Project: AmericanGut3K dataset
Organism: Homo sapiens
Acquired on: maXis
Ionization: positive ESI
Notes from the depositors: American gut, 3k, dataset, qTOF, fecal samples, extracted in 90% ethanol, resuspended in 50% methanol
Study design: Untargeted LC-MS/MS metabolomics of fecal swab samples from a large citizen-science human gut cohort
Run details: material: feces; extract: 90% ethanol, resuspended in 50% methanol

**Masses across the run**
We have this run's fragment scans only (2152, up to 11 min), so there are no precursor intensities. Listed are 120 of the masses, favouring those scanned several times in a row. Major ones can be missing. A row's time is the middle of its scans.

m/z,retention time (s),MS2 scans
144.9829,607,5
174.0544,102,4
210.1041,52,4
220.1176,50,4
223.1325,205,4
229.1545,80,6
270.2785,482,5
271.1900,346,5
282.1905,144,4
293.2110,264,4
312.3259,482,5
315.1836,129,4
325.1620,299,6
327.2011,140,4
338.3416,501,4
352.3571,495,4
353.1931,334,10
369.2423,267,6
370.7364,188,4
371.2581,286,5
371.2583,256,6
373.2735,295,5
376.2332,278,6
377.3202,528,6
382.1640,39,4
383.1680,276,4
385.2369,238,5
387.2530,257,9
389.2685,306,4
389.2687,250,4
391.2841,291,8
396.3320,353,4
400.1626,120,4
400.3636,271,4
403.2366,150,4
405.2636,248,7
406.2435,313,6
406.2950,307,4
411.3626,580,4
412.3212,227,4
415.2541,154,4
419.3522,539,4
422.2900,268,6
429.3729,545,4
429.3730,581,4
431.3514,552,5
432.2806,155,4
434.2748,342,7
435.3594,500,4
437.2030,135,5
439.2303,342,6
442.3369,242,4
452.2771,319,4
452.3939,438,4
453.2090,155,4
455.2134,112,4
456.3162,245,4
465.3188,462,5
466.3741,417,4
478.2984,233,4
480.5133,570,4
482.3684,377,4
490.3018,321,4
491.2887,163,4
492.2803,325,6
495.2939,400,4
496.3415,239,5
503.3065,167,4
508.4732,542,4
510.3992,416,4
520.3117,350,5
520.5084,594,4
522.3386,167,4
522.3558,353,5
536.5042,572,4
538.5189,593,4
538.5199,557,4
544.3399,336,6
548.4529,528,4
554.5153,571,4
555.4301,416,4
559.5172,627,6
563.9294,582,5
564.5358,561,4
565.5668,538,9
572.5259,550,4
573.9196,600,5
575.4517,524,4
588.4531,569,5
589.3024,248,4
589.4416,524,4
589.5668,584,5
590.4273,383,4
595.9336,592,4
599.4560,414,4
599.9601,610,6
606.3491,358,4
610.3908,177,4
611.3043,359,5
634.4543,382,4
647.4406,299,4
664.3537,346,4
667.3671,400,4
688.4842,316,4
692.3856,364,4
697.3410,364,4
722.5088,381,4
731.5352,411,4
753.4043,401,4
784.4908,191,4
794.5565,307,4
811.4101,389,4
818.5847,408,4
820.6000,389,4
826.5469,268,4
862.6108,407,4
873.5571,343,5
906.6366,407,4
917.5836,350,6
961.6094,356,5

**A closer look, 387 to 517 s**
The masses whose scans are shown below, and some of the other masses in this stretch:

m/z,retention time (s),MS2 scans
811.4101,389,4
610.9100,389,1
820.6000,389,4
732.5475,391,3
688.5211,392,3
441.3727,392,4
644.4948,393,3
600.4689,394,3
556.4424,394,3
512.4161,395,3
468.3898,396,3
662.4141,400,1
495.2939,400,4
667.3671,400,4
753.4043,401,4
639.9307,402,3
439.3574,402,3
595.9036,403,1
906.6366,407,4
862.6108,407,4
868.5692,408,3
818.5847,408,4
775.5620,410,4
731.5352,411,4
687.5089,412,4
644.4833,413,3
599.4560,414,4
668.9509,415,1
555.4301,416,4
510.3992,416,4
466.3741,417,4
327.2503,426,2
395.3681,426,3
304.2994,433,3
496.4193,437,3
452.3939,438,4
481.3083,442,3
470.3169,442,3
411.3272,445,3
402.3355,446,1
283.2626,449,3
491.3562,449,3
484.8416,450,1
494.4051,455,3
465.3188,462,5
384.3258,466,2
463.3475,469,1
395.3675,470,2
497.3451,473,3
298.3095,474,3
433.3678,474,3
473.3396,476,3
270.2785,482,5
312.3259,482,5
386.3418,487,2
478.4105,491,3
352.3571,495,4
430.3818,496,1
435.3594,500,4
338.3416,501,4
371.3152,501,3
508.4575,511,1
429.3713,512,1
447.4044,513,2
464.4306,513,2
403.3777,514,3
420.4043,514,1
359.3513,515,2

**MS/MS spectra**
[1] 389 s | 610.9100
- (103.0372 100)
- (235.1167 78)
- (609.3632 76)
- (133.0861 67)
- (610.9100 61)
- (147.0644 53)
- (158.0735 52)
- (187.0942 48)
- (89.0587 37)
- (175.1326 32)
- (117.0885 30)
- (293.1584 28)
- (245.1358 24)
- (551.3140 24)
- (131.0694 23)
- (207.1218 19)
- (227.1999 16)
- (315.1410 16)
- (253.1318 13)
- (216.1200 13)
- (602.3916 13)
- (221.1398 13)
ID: By mass alone: 133.0861 C6H13O3+, 89.0587 C4H9O2+. Often a marker: 133.0861 (polyethylene glycol unit), 89.0587 (polyethylene glycol unit); isomers are possible.

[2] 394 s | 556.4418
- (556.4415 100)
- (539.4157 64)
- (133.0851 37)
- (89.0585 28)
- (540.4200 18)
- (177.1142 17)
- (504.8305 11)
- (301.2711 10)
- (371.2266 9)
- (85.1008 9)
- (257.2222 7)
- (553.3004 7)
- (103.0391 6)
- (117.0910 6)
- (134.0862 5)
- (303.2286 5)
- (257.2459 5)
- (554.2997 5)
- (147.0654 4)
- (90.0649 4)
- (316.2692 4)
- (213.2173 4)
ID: Ion formula C28H62NO9+; adduct and structure open.
Assigned peaks: 556.4415: C28H62NO9+ (precursor); 539.4157: C28H59O9+ (NH3 lost); 371.2266: C16H35O9+; 301.2711: C18H37O3+; 257.2459: C16H33O2+; 147.0654: C6H11O4+; 133.0851: C6H13O3+; 117.0910: C6H13O2+; 103.0391: C4H7O3+; 89.0585: C4H9O2+; 85.1008: C6H13+

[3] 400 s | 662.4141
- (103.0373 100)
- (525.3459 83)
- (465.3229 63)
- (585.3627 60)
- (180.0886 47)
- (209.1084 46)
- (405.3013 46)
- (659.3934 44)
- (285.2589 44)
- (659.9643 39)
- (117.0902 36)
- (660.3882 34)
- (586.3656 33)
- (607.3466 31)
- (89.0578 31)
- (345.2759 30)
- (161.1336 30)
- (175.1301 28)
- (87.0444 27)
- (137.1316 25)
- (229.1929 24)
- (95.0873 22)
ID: By mass alone: 137.1316 C10H17+, 87.0444 C4H7O2+.

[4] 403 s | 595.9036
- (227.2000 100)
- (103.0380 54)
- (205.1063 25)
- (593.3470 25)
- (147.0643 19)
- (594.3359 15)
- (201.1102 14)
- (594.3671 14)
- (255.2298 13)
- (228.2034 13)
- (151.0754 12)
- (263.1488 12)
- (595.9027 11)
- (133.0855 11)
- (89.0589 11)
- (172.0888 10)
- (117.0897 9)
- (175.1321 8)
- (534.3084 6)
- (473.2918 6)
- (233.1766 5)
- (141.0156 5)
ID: By mass alone: 103.0380 C4H7O3+, 89.0589 C4H9O2+.

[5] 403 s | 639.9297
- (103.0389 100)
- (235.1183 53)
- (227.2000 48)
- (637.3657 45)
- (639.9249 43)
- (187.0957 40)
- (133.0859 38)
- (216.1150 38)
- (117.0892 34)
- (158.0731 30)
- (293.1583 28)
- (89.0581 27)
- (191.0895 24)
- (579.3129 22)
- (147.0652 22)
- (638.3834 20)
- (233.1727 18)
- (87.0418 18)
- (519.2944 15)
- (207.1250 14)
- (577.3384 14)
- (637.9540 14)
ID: By mass alone: 133.0859 C6H13O3+, 103.0389 C4H7O3+. Often a marker: 133.0859 (polyethylene glycol unit); isomers are possible.

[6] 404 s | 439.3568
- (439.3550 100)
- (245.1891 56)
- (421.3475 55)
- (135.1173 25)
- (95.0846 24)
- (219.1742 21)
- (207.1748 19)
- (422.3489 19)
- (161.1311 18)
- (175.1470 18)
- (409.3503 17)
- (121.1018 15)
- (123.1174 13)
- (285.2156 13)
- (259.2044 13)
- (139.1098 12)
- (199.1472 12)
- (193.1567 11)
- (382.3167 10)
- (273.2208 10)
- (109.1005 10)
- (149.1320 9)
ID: Ion formula C30H47O2+; adduct and structure open.
Assigned peaks: 439.3550: C30H47O2+ (precursor); 421.3475: C30H45O+ (H2O lost); 273.2208: C19H29O+; 259.2044: C18H27O+; 245.1891: C17H25O+; 219.1742: C15H23O+; 207.1748: C14H23O+; 199.1472: C15H19+; 175.1470: C13H19+; 149.1320: C11H17+; 135.1173: C10H15+; 123.1174: C9H15+; 121.1018: C9H13+; 109.1005: C8H13+; 95.0846: C7H11+

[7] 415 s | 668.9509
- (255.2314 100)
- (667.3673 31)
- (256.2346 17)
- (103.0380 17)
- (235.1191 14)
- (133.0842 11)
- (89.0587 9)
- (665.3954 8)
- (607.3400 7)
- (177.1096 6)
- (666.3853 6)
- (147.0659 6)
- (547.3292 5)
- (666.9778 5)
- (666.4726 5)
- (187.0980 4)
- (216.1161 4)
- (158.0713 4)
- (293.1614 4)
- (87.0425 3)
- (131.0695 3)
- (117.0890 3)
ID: By mass alone: 103.0380 C4H7O3+, 89.0587 C4H9O2+.

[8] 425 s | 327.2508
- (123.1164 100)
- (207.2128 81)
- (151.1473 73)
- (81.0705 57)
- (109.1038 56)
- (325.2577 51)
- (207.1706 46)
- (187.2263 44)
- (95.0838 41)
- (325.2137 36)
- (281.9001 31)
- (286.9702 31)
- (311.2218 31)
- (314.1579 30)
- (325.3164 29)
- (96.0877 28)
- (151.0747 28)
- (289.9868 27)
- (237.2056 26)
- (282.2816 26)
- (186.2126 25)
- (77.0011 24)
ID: Best ion formula, uncertain: C19H35O4+. A better scan would help confirm this.

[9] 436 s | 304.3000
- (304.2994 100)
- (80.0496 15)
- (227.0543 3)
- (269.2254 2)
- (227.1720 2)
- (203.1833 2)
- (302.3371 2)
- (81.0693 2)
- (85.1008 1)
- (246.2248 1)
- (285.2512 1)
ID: Ion formula C21H38N+; adduct and structure open.
Assigned peaks: 304.2994: C21H38N+ (precursor); 85.1008: C6H13+; 81.0693: C6H9+; 80.0496: C5H6N+

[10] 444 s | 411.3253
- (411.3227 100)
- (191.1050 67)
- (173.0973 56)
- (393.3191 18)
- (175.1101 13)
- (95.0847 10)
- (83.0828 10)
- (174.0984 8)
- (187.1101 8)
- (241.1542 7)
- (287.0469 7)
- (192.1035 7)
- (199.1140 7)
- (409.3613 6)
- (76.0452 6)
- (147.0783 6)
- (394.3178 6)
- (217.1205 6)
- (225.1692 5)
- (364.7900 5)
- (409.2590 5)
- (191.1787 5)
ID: Ion formula C28H43O2+; adduct and structure open.

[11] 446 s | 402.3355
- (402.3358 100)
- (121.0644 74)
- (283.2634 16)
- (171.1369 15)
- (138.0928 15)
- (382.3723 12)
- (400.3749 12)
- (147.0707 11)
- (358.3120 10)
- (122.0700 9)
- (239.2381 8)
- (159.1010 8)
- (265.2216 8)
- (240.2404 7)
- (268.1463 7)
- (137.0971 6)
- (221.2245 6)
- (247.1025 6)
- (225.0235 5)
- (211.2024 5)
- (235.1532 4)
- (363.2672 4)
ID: C26H44NO2+; most likely C26H43NO2 as [M+H]+. No structure assigned.
Assigned peaks: 402.3358: C26H44NO2+ (precursor); 358.3120: C24H40NO+ (C2H4O lost); 283.2634: C18H35O2+; 221.2245: C16H29+; 171.1369: C10H19O2+; 121.0644: C8H9O+

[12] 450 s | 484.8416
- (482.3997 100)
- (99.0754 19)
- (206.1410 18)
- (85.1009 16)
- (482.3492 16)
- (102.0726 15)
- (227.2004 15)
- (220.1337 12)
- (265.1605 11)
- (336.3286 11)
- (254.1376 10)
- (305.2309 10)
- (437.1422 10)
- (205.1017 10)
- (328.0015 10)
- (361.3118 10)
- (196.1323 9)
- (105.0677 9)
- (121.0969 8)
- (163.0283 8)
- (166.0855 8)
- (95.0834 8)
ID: By mass alone: 121.0969 C4H13N2O2+, 85.1009 C6H13+.

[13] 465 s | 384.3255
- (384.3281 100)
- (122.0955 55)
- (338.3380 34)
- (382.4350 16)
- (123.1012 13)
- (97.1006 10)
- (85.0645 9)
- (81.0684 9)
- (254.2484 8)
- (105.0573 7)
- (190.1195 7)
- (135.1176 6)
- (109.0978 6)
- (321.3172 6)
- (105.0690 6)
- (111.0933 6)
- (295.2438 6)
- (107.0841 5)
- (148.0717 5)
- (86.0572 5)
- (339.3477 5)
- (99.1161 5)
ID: Likely the lipid FA 18:2 amide of phenethylamine (C26H41NO, [M+H]+).

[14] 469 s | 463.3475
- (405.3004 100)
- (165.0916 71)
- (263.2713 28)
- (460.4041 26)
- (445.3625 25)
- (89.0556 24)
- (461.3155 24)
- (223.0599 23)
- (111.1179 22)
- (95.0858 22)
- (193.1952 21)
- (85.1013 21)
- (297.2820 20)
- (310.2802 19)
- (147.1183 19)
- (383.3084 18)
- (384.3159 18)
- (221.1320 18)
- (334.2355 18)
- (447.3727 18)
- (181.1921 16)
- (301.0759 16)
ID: By mass alone: 165.0916 C10H13O2+, 95.0858 C7H11+, 85.1013 C6H13+.

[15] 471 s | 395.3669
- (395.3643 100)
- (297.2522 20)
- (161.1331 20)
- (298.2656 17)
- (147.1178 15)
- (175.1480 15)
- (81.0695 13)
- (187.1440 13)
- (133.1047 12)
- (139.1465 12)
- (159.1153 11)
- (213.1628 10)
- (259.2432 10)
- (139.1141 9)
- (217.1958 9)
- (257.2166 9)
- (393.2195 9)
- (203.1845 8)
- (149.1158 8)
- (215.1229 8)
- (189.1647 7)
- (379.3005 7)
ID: Best ion formula, uncertain: C29H47+. A better scan would help confirm this.

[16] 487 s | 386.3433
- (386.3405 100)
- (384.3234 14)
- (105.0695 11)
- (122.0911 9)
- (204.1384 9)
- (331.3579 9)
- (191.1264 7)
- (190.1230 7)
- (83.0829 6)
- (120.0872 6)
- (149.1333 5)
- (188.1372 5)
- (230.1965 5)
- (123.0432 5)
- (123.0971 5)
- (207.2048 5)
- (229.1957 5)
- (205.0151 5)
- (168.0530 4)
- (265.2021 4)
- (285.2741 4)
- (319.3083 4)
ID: Best ion formula, uncertain: C26H44NO+. A better scan would help confirm this.

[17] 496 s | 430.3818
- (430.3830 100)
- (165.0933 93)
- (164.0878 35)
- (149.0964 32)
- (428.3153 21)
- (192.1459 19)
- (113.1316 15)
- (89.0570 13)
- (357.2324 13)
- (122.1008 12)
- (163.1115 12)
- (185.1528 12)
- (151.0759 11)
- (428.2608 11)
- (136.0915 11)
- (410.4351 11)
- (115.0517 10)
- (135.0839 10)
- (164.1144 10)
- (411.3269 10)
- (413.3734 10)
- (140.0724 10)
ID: By mass alone: 151.0759 C9H11O2+, 149.0964 C10H13O+, 113.1316 C8H17+.

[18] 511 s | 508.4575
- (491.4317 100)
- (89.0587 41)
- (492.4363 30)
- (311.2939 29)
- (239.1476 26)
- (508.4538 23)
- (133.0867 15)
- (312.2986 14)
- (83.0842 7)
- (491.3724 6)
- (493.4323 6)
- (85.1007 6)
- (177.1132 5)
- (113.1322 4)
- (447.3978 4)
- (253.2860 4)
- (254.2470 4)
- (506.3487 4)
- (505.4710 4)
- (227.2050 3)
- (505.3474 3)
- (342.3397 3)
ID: Best ion formula, uncertain: C28H62NO6+. This ion alone may not settle the call.
Assigned peaks: 508.4538: C28H62NO6+ (precursor); 491.4317: C28H59O6+ (NH3 lost); 239.1476: C10H23O6+; 113.1322: C8H17+; 85.1007: C6H13+

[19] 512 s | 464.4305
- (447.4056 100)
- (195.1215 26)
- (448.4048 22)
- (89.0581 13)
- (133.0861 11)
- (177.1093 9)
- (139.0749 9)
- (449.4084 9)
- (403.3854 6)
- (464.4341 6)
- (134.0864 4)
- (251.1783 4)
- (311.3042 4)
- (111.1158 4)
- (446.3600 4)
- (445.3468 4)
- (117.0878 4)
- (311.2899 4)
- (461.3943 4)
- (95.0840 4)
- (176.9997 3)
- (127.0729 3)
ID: Best ion formula, uncertain: C26H58NO5+. A better scan would help confirm this.
Assigned peaks: 464.4341: C26H58NO5+ (precursor); 447.4056: C26H55O5+ (NH3 lost); 195.1215: C8H19O5+; 139.0749: C8H11O2+; 111.1158: C8H15+
Ranked candidates for C26H54O5 [M+NH4]+: 2-[2-[2-(2-octadecoxyethoxy)ethoxy]ethoxy]ethanol, CCCCCCCCCCCCCCCCCCOCCOCCOCCOCCO (24%); none of these (76%)

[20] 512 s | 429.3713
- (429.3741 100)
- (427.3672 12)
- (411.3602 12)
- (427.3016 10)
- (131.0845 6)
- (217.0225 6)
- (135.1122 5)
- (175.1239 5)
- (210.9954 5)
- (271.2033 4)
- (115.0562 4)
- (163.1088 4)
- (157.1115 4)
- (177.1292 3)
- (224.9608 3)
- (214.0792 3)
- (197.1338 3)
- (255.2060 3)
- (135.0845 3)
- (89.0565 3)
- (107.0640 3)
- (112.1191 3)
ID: Best ion formula, uncertain: C29H49O2+.

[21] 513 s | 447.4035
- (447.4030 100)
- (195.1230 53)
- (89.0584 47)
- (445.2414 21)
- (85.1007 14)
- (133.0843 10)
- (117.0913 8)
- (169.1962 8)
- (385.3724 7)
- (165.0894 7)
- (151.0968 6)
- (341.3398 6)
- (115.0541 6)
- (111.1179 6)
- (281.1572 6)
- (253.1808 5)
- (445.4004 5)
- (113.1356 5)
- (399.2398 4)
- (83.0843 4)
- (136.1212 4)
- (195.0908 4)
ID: Ion formula C26H55O5+; adduct and structure open. A better scan would help confirm this.

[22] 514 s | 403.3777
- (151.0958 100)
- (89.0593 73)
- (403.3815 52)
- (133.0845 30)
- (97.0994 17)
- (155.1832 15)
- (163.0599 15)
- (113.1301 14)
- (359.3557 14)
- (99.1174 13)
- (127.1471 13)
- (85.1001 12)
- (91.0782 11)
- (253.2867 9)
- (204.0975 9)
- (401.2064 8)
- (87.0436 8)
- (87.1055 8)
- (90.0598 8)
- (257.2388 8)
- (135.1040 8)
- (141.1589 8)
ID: By mass alone: 127.1471 C9H19+, 99.1174 C7H15+, 89.0593 C4H9O2+, 87.0436 C4H7O2+, 85.1001 C6H13+. Often a marker: 89.0593 (polyethylene glycol unit); isomers are possible.

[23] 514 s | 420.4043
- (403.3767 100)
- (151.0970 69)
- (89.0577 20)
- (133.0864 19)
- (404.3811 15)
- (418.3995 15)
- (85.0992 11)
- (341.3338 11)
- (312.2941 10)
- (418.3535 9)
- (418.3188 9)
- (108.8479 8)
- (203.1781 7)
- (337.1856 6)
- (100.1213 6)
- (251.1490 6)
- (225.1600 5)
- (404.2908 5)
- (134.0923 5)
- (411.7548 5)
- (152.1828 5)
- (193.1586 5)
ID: Ion formula C24H54NO4+; adduct and structure open. This ion alone may not settle the call.
Assigned peaks: 403.3767: C24H51O4+ (NH3 lost); 203.1781: C15H23+; 193.1586: C13H21O+; 151.0970: C6H15O4+

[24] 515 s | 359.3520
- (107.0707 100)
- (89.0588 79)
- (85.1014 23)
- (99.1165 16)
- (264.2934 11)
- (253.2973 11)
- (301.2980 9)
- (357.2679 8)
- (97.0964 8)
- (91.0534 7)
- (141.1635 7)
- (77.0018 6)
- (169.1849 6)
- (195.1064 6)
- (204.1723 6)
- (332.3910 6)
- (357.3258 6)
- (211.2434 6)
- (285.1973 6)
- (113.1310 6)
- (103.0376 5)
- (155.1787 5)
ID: C22H47O3+; most likely C22H46O3 as [M+H]+. No structure assigned.
Assigned peaks: 155.1787: C11H23+; 141.1635: C10H21+; 107.0707: C4H11O3+; 99.1165: C7H15+; 85.1014: C6H13+
Ranked candidates for C22H46O3 [M+H]+: 2-(2-octadecoxyethoxy)ethanol, CCCCCCCCCCCCCCCCCCOCCOCCO (42%); 2-[2-(16-methylheptadecoxy)ethoxy]ethanol, CC(C)CCCCCCCCCCCCCCCOCCOCCO (6%); none of these (52%)

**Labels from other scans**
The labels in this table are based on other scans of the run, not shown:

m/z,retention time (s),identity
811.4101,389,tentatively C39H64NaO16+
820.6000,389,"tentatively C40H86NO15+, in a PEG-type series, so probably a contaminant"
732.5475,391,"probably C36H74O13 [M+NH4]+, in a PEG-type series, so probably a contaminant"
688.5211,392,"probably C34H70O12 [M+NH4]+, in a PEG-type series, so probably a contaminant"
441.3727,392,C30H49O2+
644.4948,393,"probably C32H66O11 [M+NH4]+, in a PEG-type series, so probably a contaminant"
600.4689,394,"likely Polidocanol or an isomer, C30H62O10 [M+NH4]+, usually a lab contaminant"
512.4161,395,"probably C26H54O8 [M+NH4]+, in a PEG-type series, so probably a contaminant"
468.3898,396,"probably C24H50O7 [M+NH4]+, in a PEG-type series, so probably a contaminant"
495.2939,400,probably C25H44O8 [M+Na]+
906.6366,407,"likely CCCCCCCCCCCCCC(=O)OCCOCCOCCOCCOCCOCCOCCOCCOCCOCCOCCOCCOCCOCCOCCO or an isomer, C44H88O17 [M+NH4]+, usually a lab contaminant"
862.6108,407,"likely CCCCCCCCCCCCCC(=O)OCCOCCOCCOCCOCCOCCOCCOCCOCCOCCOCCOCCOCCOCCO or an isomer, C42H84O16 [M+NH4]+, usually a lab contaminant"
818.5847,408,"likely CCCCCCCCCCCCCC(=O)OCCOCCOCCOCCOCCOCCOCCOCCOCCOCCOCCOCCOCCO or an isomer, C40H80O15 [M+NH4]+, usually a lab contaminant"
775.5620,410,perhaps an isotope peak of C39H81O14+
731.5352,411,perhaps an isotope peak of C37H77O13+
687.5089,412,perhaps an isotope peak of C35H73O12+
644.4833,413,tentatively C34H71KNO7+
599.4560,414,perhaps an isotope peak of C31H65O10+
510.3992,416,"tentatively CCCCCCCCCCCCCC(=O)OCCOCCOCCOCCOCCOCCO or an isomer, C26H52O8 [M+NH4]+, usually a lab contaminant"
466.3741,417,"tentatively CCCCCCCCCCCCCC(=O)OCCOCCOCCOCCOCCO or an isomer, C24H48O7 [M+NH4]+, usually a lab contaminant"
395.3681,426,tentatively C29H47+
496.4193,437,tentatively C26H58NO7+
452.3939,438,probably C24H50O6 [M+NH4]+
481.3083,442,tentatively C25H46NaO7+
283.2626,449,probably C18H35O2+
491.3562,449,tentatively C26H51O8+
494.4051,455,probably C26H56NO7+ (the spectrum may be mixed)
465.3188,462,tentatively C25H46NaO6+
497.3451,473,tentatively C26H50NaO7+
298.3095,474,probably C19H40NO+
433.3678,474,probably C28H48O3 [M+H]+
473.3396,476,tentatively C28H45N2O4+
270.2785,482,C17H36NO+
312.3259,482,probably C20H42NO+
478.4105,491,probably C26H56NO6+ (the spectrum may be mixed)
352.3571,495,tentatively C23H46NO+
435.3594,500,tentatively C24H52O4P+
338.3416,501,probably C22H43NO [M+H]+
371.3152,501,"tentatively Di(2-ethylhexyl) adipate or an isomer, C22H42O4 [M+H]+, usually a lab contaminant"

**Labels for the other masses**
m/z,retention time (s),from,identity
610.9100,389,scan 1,not assigned
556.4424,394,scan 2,"C28H62NO9+, in a PEG-type series, so probably a contaminant"
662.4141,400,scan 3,not assigned
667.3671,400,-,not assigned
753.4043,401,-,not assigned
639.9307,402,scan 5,not assigned
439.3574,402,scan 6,C30H47O2+
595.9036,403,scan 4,not assigned
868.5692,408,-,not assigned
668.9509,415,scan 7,not assigned
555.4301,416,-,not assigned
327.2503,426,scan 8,tentatively C19H35O4+
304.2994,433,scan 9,C21H38N+
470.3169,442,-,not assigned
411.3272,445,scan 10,probably C28H43O2+
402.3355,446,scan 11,probably C26H43NO2 [M+H]+
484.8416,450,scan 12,not assigned
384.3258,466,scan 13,"likely FA 18:2 amide of phenethylamine, C26H41NO [M+H]+"
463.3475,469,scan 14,not assigned
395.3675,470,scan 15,tentatively C29H47+
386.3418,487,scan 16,tentatively C26H44NO+
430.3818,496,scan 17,not assigned
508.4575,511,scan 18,tentatively C28H62NO6+
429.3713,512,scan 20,tentatively C29H49O2+
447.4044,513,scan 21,probably C26H55O5+
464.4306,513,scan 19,tentatively C26H58NO5+
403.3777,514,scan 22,not assigned
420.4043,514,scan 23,probably C24H54NO4+
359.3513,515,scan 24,probably C22H46O3 [M+H]+